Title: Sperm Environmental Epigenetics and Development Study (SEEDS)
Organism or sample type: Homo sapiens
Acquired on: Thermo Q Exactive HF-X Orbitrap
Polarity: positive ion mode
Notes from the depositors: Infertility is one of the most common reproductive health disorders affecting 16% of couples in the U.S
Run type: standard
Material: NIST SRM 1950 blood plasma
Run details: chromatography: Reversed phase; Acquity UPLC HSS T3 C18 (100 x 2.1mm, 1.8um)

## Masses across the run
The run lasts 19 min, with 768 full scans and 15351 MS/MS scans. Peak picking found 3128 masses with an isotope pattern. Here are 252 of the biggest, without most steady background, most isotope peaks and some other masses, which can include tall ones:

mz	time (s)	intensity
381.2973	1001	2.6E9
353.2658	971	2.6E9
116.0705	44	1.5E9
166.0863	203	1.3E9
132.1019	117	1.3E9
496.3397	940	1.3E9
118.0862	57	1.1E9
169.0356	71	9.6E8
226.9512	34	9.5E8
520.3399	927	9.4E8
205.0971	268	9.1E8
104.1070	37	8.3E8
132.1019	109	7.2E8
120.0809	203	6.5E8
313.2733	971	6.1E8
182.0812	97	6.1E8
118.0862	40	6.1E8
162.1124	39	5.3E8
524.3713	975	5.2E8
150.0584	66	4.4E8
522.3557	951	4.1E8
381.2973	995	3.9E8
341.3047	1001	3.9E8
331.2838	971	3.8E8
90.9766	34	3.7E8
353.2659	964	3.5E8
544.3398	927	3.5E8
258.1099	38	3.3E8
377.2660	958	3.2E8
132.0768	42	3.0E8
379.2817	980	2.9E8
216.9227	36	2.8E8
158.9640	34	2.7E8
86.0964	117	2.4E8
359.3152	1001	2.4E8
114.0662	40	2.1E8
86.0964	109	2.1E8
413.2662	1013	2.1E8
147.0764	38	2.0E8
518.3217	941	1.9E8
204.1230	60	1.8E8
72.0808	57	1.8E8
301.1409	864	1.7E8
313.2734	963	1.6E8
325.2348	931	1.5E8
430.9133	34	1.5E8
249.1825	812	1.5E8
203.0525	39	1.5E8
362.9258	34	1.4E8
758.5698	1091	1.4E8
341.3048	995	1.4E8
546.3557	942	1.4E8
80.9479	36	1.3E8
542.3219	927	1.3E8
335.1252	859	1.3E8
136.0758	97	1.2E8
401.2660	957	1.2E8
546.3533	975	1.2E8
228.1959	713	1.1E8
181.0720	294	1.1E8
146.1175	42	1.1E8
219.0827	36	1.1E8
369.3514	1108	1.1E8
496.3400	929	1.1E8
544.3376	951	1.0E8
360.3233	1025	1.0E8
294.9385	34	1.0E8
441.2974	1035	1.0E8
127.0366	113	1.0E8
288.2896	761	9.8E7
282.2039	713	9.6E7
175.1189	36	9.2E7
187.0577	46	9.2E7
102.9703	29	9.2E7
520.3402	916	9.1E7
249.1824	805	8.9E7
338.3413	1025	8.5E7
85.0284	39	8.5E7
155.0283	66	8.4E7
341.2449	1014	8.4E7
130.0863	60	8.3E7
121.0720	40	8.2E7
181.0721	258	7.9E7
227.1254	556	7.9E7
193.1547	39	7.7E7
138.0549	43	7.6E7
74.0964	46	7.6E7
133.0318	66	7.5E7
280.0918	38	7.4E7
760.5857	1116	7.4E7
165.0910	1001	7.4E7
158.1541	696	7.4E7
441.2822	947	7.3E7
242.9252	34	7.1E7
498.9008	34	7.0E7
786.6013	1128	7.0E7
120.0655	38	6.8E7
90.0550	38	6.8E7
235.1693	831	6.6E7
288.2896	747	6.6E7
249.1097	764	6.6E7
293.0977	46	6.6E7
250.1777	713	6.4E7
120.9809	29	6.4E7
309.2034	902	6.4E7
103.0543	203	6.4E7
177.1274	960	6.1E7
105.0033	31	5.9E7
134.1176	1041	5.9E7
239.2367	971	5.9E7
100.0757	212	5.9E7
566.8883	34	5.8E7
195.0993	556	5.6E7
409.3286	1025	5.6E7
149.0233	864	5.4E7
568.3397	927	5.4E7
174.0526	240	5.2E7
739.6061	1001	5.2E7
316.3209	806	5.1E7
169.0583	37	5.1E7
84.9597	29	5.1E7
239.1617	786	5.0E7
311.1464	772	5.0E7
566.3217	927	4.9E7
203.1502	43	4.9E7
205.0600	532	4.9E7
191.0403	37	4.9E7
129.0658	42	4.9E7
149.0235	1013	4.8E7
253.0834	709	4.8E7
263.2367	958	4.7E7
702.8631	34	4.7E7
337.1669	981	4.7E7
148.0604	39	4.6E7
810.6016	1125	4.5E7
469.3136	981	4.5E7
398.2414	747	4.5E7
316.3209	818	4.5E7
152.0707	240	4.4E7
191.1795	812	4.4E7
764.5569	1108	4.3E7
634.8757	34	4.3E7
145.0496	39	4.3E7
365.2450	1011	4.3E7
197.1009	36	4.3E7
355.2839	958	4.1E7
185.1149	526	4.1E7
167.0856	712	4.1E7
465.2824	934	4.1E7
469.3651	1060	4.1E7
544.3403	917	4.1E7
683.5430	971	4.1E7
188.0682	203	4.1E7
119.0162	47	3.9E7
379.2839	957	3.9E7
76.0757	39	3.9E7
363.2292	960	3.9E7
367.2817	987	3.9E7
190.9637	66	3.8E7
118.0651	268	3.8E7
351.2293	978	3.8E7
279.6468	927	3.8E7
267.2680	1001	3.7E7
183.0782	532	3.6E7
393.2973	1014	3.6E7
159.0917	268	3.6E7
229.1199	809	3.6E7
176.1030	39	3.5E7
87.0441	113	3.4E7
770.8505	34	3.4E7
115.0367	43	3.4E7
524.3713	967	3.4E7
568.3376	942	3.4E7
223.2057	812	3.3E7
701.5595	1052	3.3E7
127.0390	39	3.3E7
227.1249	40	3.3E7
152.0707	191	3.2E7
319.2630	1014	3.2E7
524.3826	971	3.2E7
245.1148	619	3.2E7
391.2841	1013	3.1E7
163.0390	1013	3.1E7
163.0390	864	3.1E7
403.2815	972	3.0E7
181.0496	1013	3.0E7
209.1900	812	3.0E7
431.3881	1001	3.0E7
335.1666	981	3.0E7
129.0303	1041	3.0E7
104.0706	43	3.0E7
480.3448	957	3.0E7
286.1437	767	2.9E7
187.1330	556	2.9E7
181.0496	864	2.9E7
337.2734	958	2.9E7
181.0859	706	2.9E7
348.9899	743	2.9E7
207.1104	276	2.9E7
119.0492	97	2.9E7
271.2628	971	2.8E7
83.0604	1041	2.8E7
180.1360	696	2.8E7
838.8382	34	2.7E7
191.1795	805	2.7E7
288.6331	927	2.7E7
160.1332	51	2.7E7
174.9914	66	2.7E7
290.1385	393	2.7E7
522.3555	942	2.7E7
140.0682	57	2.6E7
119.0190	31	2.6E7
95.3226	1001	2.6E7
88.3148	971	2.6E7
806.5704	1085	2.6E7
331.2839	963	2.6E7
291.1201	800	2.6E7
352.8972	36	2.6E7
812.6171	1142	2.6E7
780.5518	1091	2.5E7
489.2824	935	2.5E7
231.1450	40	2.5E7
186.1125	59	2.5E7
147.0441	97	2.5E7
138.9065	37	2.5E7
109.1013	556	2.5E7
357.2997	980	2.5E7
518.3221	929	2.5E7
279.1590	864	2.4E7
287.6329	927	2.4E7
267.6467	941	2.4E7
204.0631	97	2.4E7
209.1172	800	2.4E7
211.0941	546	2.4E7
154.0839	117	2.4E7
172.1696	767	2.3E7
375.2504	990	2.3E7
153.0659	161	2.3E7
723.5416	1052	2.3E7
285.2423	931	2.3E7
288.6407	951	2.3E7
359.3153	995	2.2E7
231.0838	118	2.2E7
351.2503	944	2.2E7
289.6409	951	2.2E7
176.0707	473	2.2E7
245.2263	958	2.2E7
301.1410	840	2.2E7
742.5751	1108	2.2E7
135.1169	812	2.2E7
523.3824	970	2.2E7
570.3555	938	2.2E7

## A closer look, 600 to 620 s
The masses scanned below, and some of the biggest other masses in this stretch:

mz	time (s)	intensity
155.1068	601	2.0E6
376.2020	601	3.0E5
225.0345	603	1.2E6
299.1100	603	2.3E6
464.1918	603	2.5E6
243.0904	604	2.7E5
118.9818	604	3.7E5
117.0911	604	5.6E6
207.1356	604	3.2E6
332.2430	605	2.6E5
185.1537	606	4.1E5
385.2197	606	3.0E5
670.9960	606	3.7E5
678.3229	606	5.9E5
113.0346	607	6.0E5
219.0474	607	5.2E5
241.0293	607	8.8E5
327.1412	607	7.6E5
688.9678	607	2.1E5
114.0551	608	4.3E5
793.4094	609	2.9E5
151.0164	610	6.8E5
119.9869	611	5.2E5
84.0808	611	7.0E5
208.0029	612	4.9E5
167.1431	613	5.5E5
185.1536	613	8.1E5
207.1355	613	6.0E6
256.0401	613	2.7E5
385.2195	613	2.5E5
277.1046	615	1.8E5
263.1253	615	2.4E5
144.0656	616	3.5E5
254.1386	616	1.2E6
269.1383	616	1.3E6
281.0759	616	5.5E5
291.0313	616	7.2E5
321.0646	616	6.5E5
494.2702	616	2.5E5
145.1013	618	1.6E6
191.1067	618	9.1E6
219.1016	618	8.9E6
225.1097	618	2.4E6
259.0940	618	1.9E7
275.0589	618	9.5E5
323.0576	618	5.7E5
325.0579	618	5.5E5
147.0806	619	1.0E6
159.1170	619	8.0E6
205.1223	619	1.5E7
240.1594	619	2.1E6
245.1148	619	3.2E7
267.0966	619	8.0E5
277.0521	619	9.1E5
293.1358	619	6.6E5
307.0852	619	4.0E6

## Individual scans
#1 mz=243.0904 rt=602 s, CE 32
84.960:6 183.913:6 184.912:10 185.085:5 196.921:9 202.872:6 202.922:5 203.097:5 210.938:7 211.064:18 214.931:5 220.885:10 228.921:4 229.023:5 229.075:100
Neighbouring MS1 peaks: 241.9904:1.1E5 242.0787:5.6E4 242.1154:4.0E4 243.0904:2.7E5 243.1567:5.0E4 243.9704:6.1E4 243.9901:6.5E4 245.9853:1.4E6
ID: Reads as metal adduct ion.

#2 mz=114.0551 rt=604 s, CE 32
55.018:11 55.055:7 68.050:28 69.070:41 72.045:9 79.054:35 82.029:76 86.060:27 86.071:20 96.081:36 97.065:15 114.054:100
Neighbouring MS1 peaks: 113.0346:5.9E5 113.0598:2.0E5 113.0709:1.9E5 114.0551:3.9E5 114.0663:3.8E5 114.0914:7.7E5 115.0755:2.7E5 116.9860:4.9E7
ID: Ion C5H8NO2+, likely [M+H]+ of C5H7NO2; structure open.
Structure candidates for C5H7NO2 [M+H]+, most likely first: N-Methylsuccinimide, CN1C(=O)CCC1=O (12%); none of these (88%)
Assigned peaks: 55.018: C3H3O+ (C2H5NO lost); 55.055: C4H7+ (CHNO2 lost); 68.050: C4H6N+ (CH2O2 lost); 72.045: C3H6NO+ (C2H2O lost); 82.029: C4H4NO+ (CH4O lost); 86.060: C4H8NO+ (CO lost); 114.054: C5H8NO2+ (precursor)

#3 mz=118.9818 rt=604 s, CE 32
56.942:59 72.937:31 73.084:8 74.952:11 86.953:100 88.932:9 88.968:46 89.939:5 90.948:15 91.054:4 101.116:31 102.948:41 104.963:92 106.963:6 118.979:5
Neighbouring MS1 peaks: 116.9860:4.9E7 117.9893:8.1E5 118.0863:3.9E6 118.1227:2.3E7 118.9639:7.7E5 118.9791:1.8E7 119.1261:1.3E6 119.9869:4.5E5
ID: Reads as inorganic or metal-containing ion.

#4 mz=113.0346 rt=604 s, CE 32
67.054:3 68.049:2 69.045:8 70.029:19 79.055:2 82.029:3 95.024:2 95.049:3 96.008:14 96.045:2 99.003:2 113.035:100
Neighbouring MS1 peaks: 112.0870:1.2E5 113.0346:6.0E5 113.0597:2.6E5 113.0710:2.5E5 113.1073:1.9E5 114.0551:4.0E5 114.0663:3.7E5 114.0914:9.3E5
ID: Level 3: C4H4N2O2 | [M+H]+ | Uracil or isomer | O=c1cc[nH]c(=O)[nH]1. Belongs to Organoheterocyclic compounds > Diazines.
Assigned peaks: 69.045: C3H5N2+ (CO2 lost); 70.029: C3H4NO+ (HNCO lost); 95.024: C4H3N2O+ (H2O lost); 96.008: C4H2NO2+ (NH3 lost); 113.035: C4H5N2O2+ (precursor)

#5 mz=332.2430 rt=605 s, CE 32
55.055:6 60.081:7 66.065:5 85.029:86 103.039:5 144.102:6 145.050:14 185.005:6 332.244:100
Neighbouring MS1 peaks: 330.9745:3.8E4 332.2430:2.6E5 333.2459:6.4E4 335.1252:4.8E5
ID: Level 3: CAR 10:0;O | C17H33NO5 | [M+H]+. The places of the oxygens and of any double bond are not determined.
Assigned peaks: 55.055: C4H7+; 60.081: C3H10N+; 85.029: C4H5O2+; 103.039: C4H7O3+; 144.102: C7H14NO2+ (C10H20O3 lost); 145.050: C6H9O4+ (C11H25NO lost); 332.244: C17H34NO5+ (precursor)

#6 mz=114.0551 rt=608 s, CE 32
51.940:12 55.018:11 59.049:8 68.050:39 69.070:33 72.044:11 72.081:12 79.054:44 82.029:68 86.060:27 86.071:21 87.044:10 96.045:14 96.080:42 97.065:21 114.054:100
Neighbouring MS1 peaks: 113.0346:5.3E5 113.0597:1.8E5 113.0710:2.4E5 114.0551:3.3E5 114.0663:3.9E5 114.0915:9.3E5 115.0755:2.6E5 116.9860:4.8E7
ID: Ion C5H8NO2+, likely [M+H]+ of C5H7NO2; structure open.
Structure candidates for C5H7NO2 [M+H]+, most likely first: N-Methylsuccinimide, CN1C(=O)CCC1=O (12%); none of these (88%)
Assigned peaks: 55.018: C3H3O+ (C2H5NO lost); 59.049: C3H7O+ (C2HNO lost); 68.050: C4H6N+ (CH2O2 lost); 72.044: C3H6NO+ (C2H2O lost); 82.029: C4H4NO+ (CH4O lost); 86.060: C4H8NO+ (CO lost); 87.044: C4H7O2+ (HCN lost); 96.045: C5H6NO+ (H2O lost)

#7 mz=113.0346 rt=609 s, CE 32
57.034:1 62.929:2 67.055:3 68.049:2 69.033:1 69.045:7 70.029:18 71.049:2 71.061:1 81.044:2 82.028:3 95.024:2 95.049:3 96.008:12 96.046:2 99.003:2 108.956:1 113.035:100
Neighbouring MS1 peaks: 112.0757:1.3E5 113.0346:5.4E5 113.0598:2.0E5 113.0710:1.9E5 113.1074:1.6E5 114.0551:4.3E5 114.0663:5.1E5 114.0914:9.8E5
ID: Ion C4H5N2O2+, likely [M+H]+ of C4H4N2O2; structure open. Likely class: Diazines.
Structure candidates for C4H4N2O2 [M+H]+, most likely first: Uracil, O=c1cc[nH]c(=O)[nH]1 (47%); none of these (53%)
Assigned peaks: 57.034: C3H5O+ (CN2O lost); 69.045: C3H5N2+ (CO2 lost); 70.029: C3H4NO+ (HNCO lost); 95.024: C4H3N2O+ (H2O lost); 96.008: C4H2NO2+ (NH3 lost); 113.035: C4H5N2O2+ (precursor)

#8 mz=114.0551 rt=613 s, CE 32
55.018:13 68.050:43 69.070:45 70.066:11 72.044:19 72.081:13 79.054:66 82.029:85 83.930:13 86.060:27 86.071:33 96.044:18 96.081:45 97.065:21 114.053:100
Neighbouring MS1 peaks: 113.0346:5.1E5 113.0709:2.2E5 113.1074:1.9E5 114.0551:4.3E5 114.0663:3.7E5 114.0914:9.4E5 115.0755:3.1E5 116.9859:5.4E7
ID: Ion C5H8NO2+, likely [M+H]+ of C5H7NO2; structure open. The spectrum may be mixed.

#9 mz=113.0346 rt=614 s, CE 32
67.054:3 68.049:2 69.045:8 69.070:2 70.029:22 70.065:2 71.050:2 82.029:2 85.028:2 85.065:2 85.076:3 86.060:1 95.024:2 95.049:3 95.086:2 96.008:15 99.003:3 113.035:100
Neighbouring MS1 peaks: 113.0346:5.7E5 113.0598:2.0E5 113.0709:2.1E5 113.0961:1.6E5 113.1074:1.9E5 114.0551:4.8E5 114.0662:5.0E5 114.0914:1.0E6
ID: Ion C4H5N2O2+, likely [M+H]+ of C4H4N2O2; structure open. Likely class: Diazines.
Structure candidates for C4H4N2O2 [M+H]+, most likely first: Uracil, O=c1cc[nH]c(=O)[nH]1 (48%); none of these (52%)
Assigned peaks: 69.045: C3H5N2+ (CO2 lost); 70.029: C3H4NO+ (HNCO lost); 95.024: C4H3N2O+ (H2O lost); 96.008: C4H2NO2+ (NH3 lost); 113.035: C4H5N2O2+ (precursor)

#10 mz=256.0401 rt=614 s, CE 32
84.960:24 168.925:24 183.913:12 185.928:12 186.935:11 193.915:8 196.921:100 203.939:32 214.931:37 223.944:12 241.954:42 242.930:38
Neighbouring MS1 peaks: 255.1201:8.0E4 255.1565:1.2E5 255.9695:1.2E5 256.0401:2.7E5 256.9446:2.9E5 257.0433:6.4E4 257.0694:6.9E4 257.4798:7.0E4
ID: Reads as inorganic or metal-containing ion.

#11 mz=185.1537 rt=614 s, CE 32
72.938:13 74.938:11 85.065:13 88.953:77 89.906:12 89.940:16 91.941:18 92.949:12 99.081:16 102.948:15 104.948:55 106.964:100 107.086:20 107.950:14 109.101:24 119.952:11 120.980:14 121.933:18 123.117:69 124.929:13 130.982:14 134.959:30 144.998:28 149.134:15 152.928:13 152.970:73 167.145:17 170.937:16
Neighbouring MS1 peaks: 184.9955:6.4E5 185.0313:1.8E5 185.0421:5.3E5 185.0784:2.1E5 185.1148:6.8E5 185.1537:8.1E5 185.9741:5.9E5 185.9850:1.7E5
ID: Ion C11H21O2+, likely [M+H]+ of C11H20O2; structure open. Much of the strong signal is not assigned to this ion. The spectrum may be mixed.

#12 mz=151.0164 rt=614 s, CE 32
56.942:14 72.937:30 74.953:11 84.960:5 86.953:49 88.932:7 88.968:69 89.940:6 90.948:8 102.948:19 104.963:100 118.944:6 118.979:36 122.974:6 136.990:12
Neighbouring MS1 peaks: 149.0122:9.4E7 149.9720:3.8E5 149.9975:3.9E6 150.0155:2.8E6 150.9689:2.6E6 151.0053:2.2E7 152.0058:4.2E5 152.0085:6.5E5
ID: Reads as inorganic or metal-containing ion. The spectrum may be mixed.

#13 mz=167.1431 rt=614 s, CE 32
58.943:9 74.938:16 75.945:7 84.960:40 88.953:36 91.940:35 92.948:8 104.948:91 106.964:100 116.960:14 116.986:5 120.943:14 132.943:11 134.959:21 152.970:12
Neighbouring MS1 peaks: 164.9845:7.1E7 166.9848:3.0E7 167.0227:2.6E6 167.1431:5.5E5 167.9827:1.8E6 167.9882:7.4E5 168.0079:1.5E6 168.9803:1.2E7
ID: Best ion formula, uncertain: C11H19O+. This ion alone may not settle the call. Much of the strong signal is not assigned to this ion. The spectrum may be mixed.

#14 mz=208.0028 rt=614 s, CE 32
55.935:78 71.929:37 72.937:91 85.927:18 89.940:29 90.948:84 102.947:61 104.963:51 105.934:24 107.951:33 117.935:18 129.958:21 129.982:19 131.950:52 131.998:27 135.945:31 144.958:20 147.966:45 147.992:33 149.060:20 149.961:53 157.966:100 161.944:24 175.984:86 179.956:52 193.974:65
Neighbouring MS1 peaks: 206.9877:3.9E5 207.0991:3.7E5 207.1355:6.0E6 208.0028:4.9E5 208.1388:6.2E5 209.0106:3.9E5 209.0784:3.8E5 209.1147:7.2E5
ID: Reads as inorganic or metal-containing ion. The spectrum may be mixed.

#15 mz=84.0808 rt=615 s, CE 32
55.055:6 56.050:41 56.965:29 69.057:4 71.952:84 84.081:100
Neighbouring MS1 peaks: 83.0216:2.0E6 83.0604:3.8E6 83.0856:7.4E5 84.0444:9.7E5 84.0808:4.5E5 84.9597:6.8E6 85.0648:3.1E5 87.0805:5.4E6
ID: The ion is C5H10N+. The spectrum may be mixed.

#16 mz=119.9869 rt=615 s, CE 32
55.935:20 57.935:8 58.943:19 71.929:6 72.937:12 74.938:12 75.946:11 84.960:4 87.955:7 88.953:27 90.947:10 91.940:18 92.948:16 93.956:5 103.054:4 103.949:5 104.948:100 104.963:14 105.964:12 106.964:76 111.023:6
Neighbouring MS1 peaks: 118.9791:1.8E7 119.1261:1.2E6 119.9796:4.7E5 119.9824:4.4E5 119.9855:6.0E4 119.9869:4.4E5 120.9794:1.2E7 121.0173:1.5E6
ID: Reads as inorganic or metal-containing ion. The spectrum may be mixed.

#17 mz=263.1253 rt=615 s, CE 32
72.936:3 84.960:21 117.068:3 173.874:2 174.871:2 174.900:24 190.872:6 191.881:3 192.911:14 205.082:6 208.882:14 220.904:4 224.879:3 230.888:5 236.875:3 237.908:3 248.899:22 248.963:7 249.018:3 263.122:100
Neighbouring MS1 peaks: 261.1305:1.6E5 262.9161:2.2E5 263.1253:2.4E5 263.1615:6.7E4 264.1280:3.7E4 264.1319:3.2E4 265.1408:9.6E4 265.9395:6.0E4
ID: Reads as inorganic or metal-containing ion. The spectrum may be mixed.

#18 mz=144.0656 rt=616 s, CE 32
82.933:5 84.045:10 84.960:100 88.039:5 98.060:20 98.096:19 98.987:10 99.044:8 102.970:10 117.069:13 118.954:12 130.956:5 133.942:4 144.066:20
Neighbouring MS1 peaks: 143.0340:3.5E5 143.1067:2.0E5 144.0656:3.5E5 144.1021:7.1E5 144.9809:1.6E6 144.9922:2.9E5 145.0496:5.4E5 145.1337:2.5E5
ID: Best ion formula, uncertain: C6H10NO3+. The call may need more than this one scan. Much of the strong signal is not assigned to this ion. The spectrum may be mixed.

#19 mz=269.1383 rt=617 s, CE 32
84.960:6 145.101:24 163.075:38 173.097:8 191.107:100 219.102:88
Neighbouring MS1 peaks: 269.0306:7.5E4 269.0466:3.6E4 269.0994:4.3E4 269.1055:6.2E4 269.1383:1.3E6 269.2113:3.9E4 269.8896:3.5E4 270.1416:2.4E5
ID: Ion C14H21O5+, likely [M+H]+ of C14H20O5; structure open.
Assigned peaks: 145.101: C11H13+ (C3H8O5 lost); 163.075: C10H11O2+ (C4H10O3 lost); 173.097: C12H13O+; 191.107: C12H15O2+ (C2H6O3 lost); 219.102: C13H15O3+

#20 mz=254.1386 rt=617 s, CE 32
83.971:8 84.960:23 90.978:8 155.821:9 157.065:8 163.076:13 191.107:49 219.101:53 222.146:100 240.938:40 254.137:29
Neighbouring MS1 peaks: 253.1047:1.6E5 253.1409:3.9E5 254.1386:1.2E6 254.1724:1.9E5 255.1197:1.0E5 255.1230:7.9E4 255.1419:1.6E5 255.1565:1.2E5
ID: Losses from the precursor: H2O + NH3 to 219.101, C3H9NO2 to 163.076. No confident formula. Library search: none.

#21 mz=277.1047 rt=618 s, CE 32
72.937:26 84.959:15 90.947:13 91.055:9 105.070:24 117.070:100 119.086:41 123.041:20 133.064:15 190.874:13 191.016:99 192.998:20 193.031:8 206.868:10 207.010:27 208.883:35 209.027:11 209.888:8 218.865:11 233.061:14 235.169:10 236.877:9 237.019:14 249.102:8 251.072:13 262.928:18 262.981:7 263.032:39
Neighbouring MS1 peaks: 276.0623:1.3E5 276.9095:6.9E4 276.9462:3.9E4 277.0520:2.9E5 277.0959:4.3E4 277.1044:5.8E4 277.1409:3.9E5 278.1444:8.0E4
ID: Best ion formula, uncertain: C13H18NaO5+. The spectrum may be mixed.

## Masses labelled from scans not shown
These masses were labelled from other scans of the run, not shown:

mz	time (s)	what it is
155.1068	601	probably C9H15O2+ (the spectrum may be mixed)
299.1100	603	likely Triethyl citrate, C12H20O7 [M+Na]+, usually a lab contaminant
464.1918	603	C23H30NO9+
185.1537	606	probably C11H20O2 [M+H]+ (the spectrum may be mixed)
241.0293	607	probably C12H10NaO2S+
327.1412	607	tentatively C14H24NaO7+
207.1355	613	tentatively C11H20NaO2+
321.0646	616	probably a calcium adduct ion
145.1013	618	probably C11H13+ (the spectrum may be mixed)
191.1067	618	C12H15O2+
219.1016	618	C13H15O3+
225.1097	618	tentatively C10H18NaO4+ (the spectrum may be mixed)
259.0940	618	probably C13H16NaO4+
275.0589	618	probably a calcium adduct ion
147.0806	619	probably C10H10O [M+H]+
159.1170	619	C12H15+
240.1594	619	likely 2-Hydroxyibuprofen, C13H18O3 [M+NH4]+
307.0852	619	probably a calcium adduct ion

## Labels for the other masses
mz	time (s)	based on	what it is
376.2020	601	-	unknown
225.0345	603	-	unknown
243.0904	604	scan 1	probably a metal adduct ion
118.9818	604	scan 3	probably an inorganic or metal-containing ion
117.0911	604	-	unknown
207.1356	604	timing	probably [M+Na]+ of the molecule that gives 185.1537 (C11H20O2)
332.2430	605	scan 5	CAR 10:0;O, C17H33NO5 [M+H]+
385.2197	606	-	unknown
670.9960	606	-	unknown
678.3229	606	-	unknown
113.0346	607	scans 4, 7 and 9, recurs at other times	tentatively Uracil or an isomer, C4H4N2O2 [M+H]+ (perhaps background, or a peak's tail)
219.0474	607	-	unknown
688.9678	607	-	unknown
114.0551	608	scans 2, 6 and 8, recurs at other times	probably C5H7NO2 [M+H]+ (perhaps background, or a peak's tail)
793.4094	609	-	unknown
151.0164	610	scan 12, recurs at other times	probably an inorganic or metal-containing ion (perhaps background, or a peak's tail)
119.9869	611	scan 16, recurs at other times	probably an inorganic or metal-containing ion (perhaps background, or a peak's tail)
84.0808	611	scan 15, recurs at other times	probably C5H10N+ (the spectrum may be mixed) (perhaps background, or a peak's tail)
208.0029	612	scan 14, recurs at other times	probably an inorganic or metal-containing ion (perhaps background, or a peak's tail)
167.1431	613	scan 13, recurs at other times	tentatively C11H19O+ (the spectrum may be mixed) (perhaps background, or a peak's tail)
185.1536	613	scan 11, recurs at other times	probably C11H20O2 [M+H]+ (the spectrum may be mixed) (perhaps background, or a peak's tail)
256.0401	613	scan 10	probably an inorganic or metal-containing ion
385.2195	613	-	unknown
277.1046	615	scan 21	tentatively C13H18NaO5+ (the spectrum may be mixed)
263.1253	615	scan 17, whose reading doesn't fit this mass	unknown
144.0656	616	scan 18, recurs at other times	tentatively C6H10NO3+ (the spectrum may be mixed) (perhaps background, or a peak's tail)
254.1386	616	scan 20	unknown
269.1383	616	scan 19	probably C14H20O5 [M+H]+
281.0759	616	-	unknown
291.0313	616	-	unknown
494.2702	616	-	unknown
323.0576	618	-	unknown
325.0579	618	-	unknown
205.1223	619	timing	probably [M+H-H2O]+ of the molecule that gives 240.1594 (likely 2-Hydroxyibuprofen)
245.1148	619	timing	probably [M+Na]+ of the molecule that gives 240.1594 (likely 2-Hydroxyibuprofen)
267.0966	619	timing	probably [M+2Na-H]+ of the molecule that gives 240.1594 (likely 2-Hydroxyibuprofen)
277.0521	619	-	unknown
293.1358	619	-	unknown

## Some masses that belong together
- At 606 s, 2 masses probably come from one molecule, C11H20O2: 185.1537 [M+H]+ and 207.1356 [M+Na]+.
- At 619 s, 4 masses probably come from one molecule, likely 2-Hydroxyibuprofen (C13H18O3): 240.1594 [M+NH4]+, 245.1148 [M+Na]+, 205.1223 [M+H-H2O]+ and 267.0966 [M+2Na-H]+.